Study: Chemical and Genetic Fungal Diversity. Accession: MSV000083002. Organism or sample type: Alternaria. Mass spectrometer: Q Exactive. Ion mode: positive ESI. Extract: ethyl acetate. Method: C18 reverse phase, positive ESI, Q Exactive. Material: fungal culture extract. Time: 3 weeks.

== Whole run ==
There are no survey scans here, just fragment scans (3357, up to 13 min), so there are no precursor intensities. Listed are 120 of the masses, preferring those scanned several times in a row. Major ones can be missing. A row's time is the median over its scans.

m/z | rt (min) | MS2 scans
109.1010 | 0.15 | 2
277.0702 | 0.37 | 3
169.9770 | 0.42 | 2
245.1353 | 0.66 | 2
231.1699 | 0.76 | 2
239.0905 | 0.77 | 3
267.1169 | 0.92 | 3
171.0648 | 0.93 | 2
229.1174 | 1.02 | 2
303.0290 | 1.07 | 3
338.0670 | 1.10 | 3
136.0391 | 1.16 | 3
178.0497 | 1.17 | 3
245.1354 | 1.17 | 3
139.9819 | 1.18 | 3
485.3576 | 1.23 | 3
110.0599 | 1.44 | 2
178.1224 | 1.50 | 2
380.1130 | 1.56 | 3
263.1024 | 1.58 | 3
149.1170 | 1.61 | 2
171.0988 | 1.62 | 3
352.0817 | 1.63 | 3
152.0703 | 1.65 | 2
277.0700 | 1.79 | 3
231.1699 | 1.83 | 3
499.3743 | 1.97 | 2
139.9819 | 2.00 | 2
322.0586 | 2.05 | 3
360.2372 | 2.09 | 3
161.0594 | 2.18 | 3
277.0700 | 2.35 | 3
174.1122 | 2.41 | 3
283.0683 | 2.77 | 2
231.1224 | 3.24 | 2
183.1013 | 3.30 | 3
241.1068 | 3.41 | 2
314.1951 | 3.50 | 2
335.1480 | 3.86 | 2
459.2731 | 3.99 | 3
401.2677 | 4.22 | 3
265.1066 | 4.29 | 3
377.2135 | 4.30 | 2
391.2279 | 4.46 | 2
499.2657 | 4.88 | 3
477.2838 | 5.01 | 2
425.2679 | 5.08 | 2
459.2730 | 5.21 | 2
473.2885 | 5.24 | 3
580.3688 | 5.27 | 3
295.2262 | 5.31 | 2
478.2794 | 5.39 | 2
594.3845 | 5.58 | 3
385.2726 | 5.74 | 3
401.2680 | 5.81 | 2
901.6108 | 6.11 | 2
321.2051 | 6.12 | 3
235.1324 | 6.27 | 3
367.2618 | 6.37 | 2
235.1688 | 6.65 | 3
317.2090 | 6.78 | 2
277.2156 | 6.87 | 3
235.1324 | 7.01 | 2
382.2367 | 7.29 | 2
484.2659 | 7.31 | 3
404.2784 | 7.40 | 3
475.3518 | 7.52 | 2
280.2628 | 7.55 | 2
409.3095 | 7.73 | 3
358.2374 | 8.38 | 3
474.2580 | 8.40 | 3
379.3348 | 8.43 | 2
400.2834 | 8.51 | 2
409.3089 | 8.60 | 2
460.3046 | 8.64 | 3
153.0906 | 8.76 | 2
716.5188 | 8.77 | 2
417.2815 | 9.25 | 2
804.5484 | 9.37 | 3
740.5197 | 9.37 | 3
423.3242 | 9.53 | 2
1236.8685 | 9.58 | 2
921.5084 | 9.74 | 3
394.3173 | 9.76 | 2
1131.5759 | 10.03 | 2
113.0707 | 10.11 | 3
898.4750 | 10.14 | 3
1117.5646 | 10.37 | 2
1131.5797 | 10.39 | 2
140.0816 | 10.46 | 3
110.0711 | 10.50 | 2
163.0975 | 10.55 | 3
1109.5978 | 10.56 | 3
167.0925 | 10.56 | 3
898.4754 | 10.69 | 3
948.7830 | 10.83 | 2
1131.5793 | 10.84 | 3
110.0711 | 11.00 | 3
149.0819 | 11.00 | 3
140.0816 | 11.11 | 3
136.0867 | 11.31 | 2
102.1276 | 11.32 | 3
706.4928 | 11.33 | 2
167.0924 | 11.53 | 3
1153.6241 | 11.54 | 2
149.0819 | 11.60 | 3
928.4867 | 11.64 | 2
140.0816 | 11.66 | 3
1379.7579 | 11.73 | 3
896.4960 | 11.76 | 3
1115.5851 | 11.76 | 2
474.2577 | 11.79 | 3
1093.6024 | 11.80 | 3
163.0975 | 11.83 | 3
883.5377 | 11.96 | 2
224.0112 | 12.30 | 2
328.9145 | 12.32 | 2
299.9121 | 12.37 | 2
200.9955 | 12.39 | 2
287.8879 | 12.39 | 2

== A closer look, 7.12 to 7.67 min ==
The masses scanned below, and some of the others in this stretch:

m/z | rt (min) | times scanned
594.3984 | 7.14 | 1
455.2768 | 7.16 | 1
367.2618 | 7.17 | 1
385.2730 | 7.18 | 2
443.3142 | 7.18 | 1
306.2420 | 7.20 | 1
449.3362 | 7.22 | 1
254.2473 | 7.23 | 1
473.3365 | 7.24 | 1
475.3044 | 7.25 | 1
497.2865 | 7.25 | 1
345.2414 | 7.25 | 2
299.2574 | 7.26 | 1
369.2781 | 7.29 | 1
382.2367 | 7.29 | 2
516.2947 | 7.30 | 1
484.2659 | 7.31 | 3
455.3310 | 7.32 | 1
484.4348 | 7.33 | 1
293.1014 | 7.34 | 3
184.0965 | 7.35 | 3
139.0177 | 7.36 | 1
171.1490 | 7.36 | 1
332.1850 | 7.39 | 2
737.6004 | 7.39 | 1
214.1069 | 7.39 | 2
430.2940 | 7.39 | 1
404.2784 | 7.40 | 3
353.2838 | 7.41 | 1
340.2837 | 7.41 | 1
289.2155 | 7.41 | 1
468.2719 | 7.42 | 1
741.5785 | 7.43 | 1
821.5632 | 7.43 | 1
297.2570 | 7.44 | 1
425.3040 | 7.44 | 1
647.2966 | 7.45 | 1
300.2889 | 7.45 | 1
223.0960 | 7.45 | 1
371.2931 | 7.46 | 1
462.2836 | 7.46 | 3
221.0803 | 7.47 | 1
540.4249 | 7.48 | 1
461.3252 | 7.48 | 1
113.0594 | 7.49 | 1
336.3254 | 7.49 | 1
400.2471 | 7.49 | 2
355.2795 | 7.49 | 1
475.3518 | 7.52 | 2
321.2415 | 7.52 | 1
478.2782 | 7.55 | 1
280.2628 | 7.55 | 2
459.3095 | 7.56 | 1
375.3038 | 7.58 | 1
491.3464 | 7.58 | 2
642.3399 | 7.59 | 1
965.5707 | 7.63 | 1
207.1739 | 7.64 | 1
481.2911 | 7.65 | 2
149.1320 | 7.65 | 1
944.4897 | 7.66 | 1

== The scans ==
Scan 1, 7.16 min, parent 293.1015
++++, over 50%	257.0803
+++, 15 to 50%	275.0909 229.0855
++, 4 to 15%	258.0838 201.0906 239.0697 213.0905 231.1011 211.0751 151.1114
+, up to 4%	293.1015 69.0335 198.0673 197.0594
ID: Putatively Altenuene (C15H16O6, [M+H]+): COc1cc(O)c2c(c1)C1=CC(O)C(O)CC1(C)OC2=O. Compound class: Organoheterocyclic compounds > Benzopyrans.
Fragment ions:
69.0335 C4H5O+
197.0594 C13H9O2+
201.0906 C13H13O2+ loss of C2H4O4
211.0751 C14H11O2+
213.0905 C14H13O2+ loss of CH4O4
229.0855 C14H13O3+ loss of CH2O2 + H2O
231.1011 C14H15O3+ loss of CH2O3
239.0697 C15H11O3+ loss of 3 H2O
257.0803 C15H13O4+ loss of 2 H2O
275.0909 C15H15O5+ loss of H2O
293.1015 C15H17O6+ (precursor)

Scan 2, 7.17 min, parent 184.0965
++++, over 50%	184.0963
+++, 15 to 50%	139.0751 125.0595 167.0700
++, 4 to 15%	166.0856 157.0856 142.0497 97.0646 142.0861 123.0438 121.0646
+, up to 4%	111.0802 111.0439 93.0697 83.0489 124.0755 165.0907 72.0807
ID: Ion C9H14NO3+, likely [M+H]+ of C9H13NO3; structure open. (p = 0.92).
Candidates for C9H13NO3 [M+H]+, with the chance of each:
3-Aipta, CC(=O)C1=C(O)C(C(C)C)NC1=O, p=0.15
other, p=0.85
Fragment ions:
72.0807 C4H10N+
83.0489 C5H7O+
93.0697 C7H9+ loss of C2H5NO3
97.0646 C6H9O+ loss of C3H5NO2
111.0439 C6H7O2+ loss of C3H7NO
111.0802 C7H11O+ loss of C2H3NO2
121.0646 C8H9O+ loss of CH5NO2
123.0438 C7H7O2+ loss of C2H7NO
124.0755 C7H10NO+ loss of C2H4O2
125.0595 C7H9O2+ loss of C2H5NO
139.0751 C8H11O2+ loss of CH3NO
142.0497 C6H8NO3+ loss of C3H6
142.0861 C7H12NO2+ loss of C2H2O
157.0856 C8H13O3+ loss of HCN
166.0856 C9H12NO2+ loss of H2O
167.0700 C9H11O3+ loss of NH3
184.0963 C9H14NO3+ (precursor)

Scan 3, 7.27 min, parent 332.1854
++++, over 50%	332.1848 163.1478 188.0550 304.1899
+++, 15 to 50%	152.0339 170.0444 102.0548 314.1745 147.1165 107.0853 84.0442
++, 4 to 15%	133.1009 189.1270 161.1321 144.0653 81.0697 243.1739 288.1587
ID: Ion formula C19H26NO4+; adduct and structure open. (p = 1.00).
Fragment ions:
81.0697 C6H9+
84.0442 C4H6NO+
102.0548 C4H8NO2+
107.0853 C8H11+
133.1009 C10H13+
144.0653 C6H10NO3+
147.1165 C11H15+
152.0339 C7H6NO3+
161.1321 C12H17+
163.1478 C12H19+
170.0444 C7H8NO4+
189.1270 C13H17O+
243.1739 C17H23O+ loss of C2H3NO3
288.1587 C17H22NO3+ loss of C2H4O
304.1899 C18H26NO3+ loss of CO
314.1745 C19H24NO3+ loss of H2O
332.1848 C19H26NO4+ (precursor)

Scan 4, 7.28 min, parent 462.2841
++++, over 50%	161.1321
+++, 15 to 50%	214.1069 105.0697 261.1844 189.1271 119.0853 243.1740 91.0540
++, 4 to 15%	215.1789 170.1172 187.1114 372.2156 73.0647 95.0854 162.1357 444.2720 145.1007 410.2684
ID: Ion C26H40NO6+, likely [M+H]+ of C26H39NO6; structure open. (p = 0.87).
Fragment ions:
73.0647 C4H9O+
91.0540 C7H7+
95.0854 C7H11+
105.0697 C8H9+
119.0853 C9H11+
145.1007 C11H13+
161.1321 C12H17+
170.1172 C9H16NO2+
187.1114 C13H15O+
189.1271 C13H17O+
214.1069 C10H16NO4+
215.1789 C16H23+
243.1740 C17H23O+
261.1844 C17H25O2+
372.2156 C22H30NO4+ loss of C4H10O2
444.2720 C26H38NO5+ loss of H2O

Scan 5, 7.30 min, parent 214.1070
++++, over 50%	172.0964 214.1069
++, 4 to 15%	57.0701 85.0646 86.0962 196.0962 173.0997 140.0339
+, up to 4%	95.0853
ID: Ion formula C10H16NO4+; adduct and structure open. (p = 1.00).
Fragment ions:
57.0701 C4H9+
85.0646 C5H9O+
86.0962 C5H12N+
140.0339 C6H6NO3+ loss of C4H10O
172.0964 C8H14NO3+ loss of C2H2O
196.0962 C10H14NO3+ loss of H2O
214.1069 C10H16NO4+ (precursor)

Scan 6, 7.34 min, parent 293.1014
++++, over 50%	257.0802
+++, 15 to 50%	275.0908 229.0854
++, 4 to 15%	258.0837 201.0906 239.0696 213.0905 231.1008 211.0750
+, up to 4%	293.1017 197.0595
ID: Altenuene, C15H16O6, [M+H]+, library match (level 2). SMILES COc1cc(O)c2c(c1)C1=CC(O)C(O)CC1(C)OC2=O.
Fragment ions:
197.0595 C13H9O2+
201.0906 C13H13O2+ loss of C2H4O4
211.0750 C14H11O2+
213.0905 C14H13O2+ loss of CH4O4
229.0854 C14H13O3+ loss of CH2O2 + H2O
231.1008 C14H15O3+ loss of CH2O3
239.0696 C15H11O3+ loss of 3 H2O
257.0802 C15H13O4+ loss of 2 H2O
275.0908 C15H15O5+ loss of H2O
293.1017 C15H17O6+ (precursor)

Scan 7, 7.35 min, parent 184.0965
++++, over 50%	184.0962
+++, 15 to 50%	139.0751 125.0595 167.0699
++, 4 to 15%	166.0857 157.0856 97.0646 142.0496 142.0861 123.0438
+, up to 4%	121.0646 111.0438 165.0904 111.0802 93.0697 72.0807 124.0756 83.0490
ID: Ion C9H14NO3+, likely [M+H]+ of C9H13NO3; structure open. (p = 0.92).
Candidates for C9H13NO3 [M+H]+, with the chance of each:
3-Aipta, CC(=O)C1=C(O)C(C(C)C)NC1=O, p=0.15
other, p=0.85
Fragment ions:
72.0807 C4H10N+
83.0490 C5H7O+
93.0697 C7H9+ loss of C2H5NO3
97.0646 C6H9O+ loss of C3H5NO2
111.0438 C6H7O2+ loss of C3H7NO
111.0802 C7H11O+ loss of C2H3NO2
121.0646 C8H9O+ loss of CH5NO2
123.0438 C7H7O2+ loss of C2H7NO
124.0756 C7H10NO+ loss of C2H4O2
125.0595 C7H9O2+ loss of C2H5NO
139.0751 C8H11O2+ loss of CH3NO
142.0496 C6H8NO3+ loss of C3H6
142.0861 C7H12NO2+ loss of C2H2O
157.0856 C8H13O3+ loss of HCN
166.0857 C9H12NO2+ loss of H2O
167.0699 C9H11O3+ loss of NH3
184.0962 C9H14NO3+ (precursor)

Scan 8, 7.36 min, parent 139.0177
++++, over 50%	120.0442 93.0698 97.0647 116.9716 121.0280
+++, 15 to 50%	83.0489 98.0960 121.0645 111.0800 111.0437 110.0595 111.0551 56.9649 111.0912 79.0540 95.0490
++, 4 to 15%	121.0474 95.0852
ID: Formula: undetermined. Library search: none.

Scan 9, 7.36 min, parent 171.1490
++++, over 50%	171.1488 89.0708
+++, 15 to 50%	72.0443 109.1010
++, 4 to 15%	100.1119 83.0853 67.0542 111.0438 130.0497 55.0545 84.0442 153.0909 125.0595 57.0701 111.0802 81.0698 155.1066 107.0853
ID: Ion C9H19N2O+, likely [M+H]+ of C9H18N2O; structure open. (p = 0.95).
Fragment ions:
55.0545 C4H7+
57.0701 C4H9+
67.0542 C5H7+
72.0443 C3H6NO+ loss of C6H13N
81.0698 C6H9+ loss of C3H10N2O
83.0853 C6H11+ loss of C3H8N2O
84.0442 C4H6NO+ loss of C5H13N
89.0708 C3H9N2O+ loss of C6H10
100.1119 C6H14N+ loss of C3H5NO
107.0853 C8H11+
109.1010 C8H13+ loss of CH6N2O
111.0802 C7H11O+ loss of C2H8N2
171.1488 C9H19N2O+ (precursor)

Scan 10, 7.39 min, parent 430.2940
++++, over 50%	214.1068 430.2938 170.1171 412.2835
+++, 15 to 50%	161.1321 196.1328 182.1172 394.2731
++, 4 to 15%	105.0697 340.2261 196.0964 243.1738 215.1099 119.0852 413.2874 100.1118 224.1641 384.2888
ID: Level 2: C26H39NO4 | [M+H]+ | CCC(C)c1c(O)c(C(=O)C2C3C(C)CC(C)CC3C=CC2C2(C)OC2C)c(O)n1C.
Fragment ions:
100.1118 C6H14N+
105.0697 C8H9+
119.0852 C9H11+
161.1321 C12H17+
170.1171 C9H16NO2+ (*c1c(O)c(C(C)CC)n(C)c1O)
182.1172 C10H16NO2+
196.0964 C10H14NO3+ (*C(=O)c1c(O)c(C(C)CC)n(C)c1O)
196.1328 C11H18NO2+
214.1068 C10H16NO4+
224.1641 C13H22NO2+
243.1738 C17H23O+
340.2261 C22H30NO2+ loss of C4H10O2
384.2888 C25H38NO2+ loss of CH2O2
394.2731 C26H36NO2+ loss of 2 H2O
412.2835 C26H38NO3+ loss of H2O
430.2938 C26H40NO4+ (precursor)

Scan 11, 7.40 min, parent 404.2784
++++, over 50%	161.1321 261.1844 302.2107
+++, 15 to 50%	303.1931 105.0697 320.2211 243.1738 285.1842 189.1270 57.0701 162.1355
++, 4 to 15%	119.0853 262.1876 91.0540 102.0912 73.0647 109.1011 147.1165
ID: Ion formula probably C24H38NO4+. Another ion of the same compound would help confirm this. (p = 0.77).
Fragment ions:
57.0701 C4H9+
73.0647 C4H9O+
91.0540 C7H7+
102.0912 C5H12NO+
105.0697 C8H9+
109.1011 C8H13+
119.0853 C9H11+
147.1165 C11H15+
161.1321 C12H17+
189.1270 C13H17O+
243.1738 C17H23O+
261.1844 C17H25O2+
285.1842 C19H25O2+
302.2107 C19H28NO2+
320.2211 C19H30NO3+ loss of C5H8O

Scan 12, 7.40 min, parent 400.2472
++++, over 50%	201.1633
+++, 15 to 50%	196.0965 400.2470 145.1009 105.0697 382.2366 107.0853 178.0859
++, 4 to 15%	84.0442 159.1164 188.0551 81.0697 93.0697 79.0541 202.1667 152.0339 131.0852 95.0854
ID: C24H33NO4, [M+H]+: Altersetin or an isomer (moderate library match). CC=CC=CC1C=CC2CC(C)CCC2C1(C)C(O)=C1C(=O)C(C(C)O)N=C1O Could also be CC=CC=CC1C=CC2CC(C)CCC2C1(C)C(=O)c1c(O)[nH]c(C(C)O)c1O.
Fragment ions:
79.0541 C6H7+
81.0697 C6H9+
84.0442 C4H6NO+
93.0697 C7H9+
95.0854 C7H11+
105.0697 C8H9+
107.0853 C8H11+
131.0852 C10H11+
145.1009 C11H13+
152.0339 C7H6NO3+
159.1164 C12H15+
178.0859 C10H12NO2+
196.0965 C10H14NO3+
201.1633 C15H21+
382.2366 C24H32NO3+ loss of H2O
400.2470 C24H34NO4+ (precursor)

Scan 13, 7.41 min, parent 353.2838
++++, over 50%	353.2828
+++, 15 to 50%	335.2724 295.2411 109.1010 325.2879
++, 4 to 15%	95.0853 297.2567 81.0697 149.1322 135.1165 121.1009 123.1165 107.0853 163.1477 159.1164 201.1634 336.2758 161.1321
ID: Ion formula probably C25H37O+. Another ion of the same compound would help confirm this. (p = 0.77).
Fragment ions:
81.0697 C6H9+
95.0853 C7H11+
107.0853 C8H11+
109.1010 C8H13+
121.1009 C9H13+
123.1165 C9H15+
135.1165 C10H15+
149.1322 C11H17+
159.1164 C12H15+
161.1321 C12H17+
163.1477 C12H19+
201.1634 C15H21+
295.2411 C22H31+ loss of C3H6O
297.2567 C22H33+ loss of C3H4O
325.2879 C24H37+ loss of CO
335.2724 C25H35+ loss of H2O
353.2828 C25H37O+ (precursor)

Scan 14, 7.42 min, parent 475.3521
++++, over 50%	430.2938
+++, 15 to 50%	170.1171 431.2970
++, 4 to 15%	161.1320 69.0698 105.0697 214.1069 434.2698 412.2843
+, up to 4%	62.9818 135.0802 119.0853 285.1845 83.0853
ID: Ion formula probably C28H47N2O4+. (p = 0.63).
Fragment ions:
69.0698 C5H9+
105.0697 C8H9+
161.1320 C12H17+
170.1171 C9H16NO2+
214.1069 C10H16NO4+
412.2843 C26H38NO3+
430.2938 C26H40NO4+ loss of C2H7N

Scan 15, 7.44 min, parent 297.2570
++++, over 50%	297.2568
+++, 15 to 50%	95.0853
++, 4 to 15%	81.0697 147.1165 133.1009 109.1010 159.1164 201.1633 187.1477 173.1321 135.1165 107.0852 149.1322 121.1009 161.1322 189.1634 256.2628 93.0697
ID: Ion formula C22H33+; adduct and structure open. (p = 0.92).
Fragment ions:
81.0697 C6H9+
93.0697 C7H9+
95.0853 C7H11+
107.0852 C8H11+
109.1010 C8H13+
121.1009 C9H13+
133.1009 C10H13+
135.1165 C10H15+
147.1165 C11H15+
149.1322 C11H17+
159.1164 C12H15+
161.1322 C12H17+
173.1321 C13H17+
187.1477 C14H19+
189.1634 C14H21+
201.1633 C15H21+ loss of C7H12
297.2568 C22H33+ (precursor)

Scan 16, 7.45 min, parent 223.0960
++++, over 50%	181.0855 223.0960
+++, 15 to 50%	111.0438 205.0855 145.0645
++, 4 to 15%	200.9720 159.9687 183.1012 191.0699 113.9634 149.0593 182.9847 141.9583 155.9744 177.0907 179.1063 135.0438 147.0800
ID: Ion C12H15O4+, likely [M+H]+ of C12H14O4; structure open. (p = 0.89).
Fragment ions:
111.0438 C6H7O2+
135.0438 C8H7O2+ loss of C4H8O2
145.0645 C10H9O+ loss of C2H6O3
147.0800 C10H11O+ loss of C2H4O3
149.0593 C9H9O2+ loss of C3H6O2
177.0907 C11H13O2+ loss of CH2O2
179.1063 C11H15O2+ loss of CO2
181.0855 C10H13O3+ loss of C2H2O
191.0699 C11H11O3+ loss of CH4O
205.0855 C12H13O3+ loss of H2O
223.0960 C12H15O4+ (precursor)

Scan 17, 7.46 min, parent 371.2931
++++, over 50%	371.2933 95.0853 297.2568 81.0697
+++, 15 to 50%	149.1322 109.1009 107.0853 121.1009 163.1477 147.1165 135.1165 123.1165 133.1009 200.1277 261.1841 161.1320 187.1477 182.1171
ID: Ion formula C25H39O2+; adduct and structure open. (p = 1.00).
Fragment ions:
81.0697 C6H9+
95.0853 C7H11+
107.0853 C8H11+
109.1009 C8H13+
121.1009 C9H13+
123.1165 C9H15+
133.1009 C10H13+
135.1165 C10H15+
147.1165 C11H15+
149.1322 C11H17+
161.1320 C12H17+
163.1477 C12H19+
187.1477 C14H19+
261.1841 C17H25O2+
297.2568 C22H33+ loss of C3H6O2
371.2933 C25H39O2+ (precursor)

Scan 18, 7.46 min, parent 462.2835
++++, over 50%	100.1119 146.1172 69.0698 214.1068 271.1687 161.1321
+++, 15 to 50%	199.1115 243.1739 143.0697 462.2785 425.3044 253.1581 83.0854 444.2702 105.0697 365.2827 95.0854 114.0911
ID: Ion formula C26H40NO6+; adduct and structure open. (p = 0.99).
Fragment ions:
69.0698 C5H9+
83.0854 C6H11+
95.0854 C7H11+
100.1119 C6H14N+
105.0697 C8H9+
114.0911 C6H12NO+
143.0697 C7H11O3+
146.1172 C7H16NO2+
161.1321 C12H17+
199.1115 C14H15O+
214.1068 C10H16NO4+
243.1739 C17H23O+
253.1581 C18H21O+
271.1687 C18H23O2+
462.2785 C26H40NO6+ (precursor)

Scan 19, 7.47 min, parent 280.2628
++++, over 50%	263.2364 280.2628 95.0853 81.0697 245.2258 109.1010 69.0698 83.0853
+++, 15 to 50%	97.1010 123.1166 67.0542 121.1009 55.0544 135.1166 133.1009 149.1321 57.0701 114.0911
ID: A weak lead: FA 18:2 amide, C18H33NO, [M+H]+. (p = 0.66).
Fragment ions:
55.0544 C4H7+
57.0701 C4H9+
67.0542 C5H7+
69.0698 C5H9+
81.0697 C6H9+
83.0853 C6H11+
95.0853 C7H11+
97.1010 C7H13+
109.1010 C8H13+
114.0911 C6H12NO+
121.1009 C9H13+
123.1166 C9H15+
133.1009 C10H13+
135.1166 C10H15+
149.1321 C11H17+
245.2258 C18H29+ loss of H2O + NH3
263.2364 C18H31O+ loss of NH3
280.2628 C18H34NO+ (precursor)

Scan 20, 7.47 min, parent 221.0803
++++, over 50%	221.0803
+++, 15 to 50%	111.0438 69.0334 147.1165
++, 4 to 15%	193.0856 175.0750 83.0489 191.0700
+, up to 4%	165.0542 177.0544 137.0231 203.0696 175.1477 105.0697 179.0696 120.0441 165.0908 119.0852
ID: Ion formula C12H13O4+; adduct and structure open. (p = 0.99).
Fragment ions:
69.0334 C4H5O+
83.0489 C5H7O+
105.0697 C8H9+
111.0438 C6H7O2+
119.0852 C9H11+
137.0231 C7H5O3+ loss of C5H8O
165.0542 C9H9O3+ loss of C3H4O
165.0908 C10H13O2+ loss of C2O2
175.0750 C11H11O2+ loss of CH2O2
177.0544 C10H9O3+ loss of C2H4O
179.0696 C10H11O3+ loss of C2H2O
191.0700 C11H11O3+ loss of CH2O
193.0856 C11H13O3+ loss of CO
203.0696 C12H11O3+ loss of H2O
221.0803 C12H13O4+ (precursor)

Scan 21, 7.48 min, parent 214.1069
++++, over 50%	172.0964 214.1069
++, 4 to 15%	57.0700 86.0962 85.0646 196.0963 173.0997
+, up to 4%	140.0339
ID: Ion formula C10H16NO4+; adduct and structure open. (p = 1.00).
Fragment ions:
57.0700 C4H9+
85.0646 C5H9O+
86.0962 C5H12N+
172.0964 C8H14NO3+ loss of C2H2O
196.0963 C10H14NO3+ loss of H2O
214.1069 C10H16NO4+ (precursor)

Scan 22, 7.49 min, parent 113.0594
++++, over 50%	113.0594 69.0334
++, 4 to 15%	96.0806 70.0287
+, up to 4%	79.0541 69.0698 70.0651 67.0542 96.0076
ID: Ion formula C6H9O2+; adduct and structure open. (p = 1.00).
Candidates for C6H10O3 [M+H-H2O]+, with the chance of each:
(Hydroxyethyl)methacrylate, C=C(C)C(=O)OCCO, p=0.39
other, p=0.61
Fragment ions:
69.0334 C4H5O+ loss of C2H4O
69.0698 C5H9+ loss of CO2
113.0594 C6H9O2+ (precursor)

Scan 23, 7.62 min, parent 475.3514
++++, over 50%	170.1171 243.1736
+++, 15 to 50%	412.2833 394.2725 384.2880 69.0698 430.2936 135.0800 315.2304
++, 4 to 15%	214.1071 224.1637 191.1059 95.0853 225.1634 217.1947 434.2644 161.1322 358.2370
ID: Ion formula probably C28H47N2O4+. (p = 0.76).
Fragment ions:
69.0698 C5H9+
95.0853 C7H11+
135.0800 C9H11O+
161.1322 C12H17+
170.1171 C9H16NO2+
191.1059 C12H15O2+
214.1071 C10H16NO4+
217.1947 C16H25+
224.1637 C13H22NO2+
225.1634 C17H21+
243.1736 C17H23O+
315.2304 C21H31O2+
358.2370 C22H32NO3+
384.2880 C25H38NO2+ loss of C3H9NO2
394.2725 C26H36NO2+
412.2833 C26H38NO3+
430.2936 C26H40NO4+ loss of C2H7N

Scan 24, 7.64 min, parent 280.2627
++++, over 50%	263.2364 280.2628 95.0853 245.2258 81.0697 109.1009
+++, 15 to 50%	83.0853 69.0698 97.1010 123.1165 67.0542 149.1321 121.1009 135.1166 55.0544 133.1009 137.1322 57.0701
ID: A weak lead: FA 18:2 amide, C18H33NO, [M+H]+. (p = 0.66).
Fragment ions:
55.0544 C4H7+
57.0701 C4H9+
67.0542 C5H7+
69.0698 C5H9+
81.0697 C6H9+
83.0853 C6H11+
95.0853 C7H11+
97.1010 C7H13+
109.1009 C8H13+
121.1009 C9H13+
123.1165 C9H15+
133.1009 C10H13+
135.1166 C10H15+
137.1322 C10H17+
149.1321 C11H17+
245.2258 C18H29+ loss of H2O + NH3
263.2364 C18H31O+ loss of NH3
280.2628 C18H34NO+ (precursor)

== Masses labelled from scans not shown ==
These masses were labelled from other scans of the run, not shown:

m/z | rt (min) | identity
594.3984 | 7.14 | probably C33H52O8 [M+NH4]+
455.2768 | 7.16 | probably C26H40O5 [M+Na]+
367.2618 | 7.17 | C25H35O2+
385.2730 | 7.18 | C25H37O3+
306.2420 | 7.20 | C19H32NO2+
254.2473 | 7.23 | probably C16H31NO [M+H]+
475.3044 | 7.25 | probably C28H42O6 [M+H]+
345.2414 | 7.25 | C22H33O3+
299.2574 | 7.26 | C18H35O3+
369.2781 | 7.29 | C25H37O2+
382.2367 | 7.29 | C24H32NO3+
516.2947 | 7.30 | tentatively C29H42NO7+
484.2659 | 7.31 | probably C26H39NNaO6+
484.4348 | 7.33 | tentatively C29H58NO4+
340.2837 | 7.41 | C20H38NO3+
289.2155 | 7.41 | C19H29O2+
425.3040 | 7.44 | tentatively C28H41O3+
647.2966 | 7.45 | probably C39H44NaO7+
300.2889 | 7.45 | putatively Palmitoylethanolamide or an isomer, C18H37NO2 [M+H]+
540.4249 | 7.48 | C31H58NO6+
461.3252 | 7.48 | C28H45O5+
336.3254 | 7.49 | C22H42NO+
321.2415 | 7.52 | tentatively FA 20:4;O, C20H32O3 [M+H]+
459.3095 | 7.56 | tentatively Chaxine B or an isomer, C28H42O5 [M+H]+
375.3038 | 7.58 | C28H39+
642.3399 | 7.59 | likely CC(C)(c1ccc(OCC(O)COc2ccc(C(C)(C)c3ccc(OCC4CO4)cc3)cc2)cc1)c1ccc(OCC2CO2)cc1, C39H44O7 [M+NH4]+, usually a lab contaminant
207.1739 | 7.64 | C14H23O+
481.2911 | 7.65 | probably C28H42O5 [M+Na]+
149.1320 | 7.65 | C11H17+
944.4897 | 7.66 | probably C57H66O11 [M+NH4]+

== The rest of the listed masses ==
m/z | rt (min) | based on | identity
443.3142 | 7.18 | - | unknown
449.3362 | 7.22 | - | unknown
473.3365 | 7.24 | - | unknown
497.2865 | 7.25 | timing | probably [M+Na]+ of the molecule that gives 475.3044 (C28H42O6)
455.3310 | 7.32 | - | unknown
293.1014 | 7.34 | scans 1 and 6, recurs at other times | putatively Altenuene, C15H16O6 [M+H]+ (perhaps background, or a peak's tail)
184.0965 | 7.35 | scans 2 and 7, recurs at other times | probably C9H13NO3 [M+H]+ (perhaps background, or a peak's tail)
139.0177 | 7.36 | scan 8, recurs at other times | unknown (perhaps background, or a peak's tail)
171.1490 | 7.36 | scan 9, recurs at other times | probably C9H18N2O [M+H]+ (perhaps background, or a peak's tail)
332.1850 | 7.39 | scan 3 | C19H26NO4+
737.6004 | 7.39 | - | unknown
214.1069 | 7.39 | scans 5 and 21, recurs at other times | C10H16NO4+ (perhaps background, or a peak's tail)
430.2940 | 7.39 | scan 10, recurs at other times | putatively CCC(C)c1c(O)c(C(=O)C2C3C(C)CC(C)CC3C=CC2C2(C)OC2C)c(O)n1C, C26H39NO4 [M+H]+ (perhaps background, or a peak's tail)
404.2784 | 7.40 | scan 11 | tentatively C24H38NO4+
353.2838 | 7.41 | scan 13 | tentatively C25H37O+
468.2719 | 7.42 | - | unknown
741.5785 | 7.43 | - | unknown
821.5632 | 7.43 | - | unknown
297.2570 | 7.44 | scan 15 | C22H33+
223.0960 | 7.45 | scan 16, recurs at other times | probably C12H14O4 [M+H]+ (perhaps background, or a peak's tail)
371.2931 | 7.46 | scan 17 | C25H39O2+
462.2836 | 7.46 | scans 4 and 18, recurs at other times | probably C26H39NO6 [M+H]+ (perhaps background, or a peak's tail)
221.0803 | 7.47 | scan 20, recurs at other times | C12H13O4+ (perhaps background, or a peak's tail)
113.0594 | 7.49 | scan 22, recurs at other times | C6H9O2+ (perhaps background, or a peak's tail)
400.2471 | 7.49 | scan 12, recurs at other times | tentatively Altersetin or an isomer, C24H33NO4 [M+H]+ (perhaps background, or a peak's tail)
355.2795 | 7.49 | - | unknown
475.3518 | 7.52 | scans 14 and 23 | tentatively C28H47N2O4+
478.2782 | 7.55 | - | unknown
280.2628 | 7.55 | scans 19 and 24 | tentatively FA 18:2 amide, C18H33NO [M+H]+
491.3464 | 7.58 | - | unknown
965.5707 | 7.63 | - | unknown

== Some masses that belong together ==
- At 7.25 min, 2 masses probably come from one molecule, C28H42O6: 475.3044 [M+H]+ and 497.2865 [M+Na]+.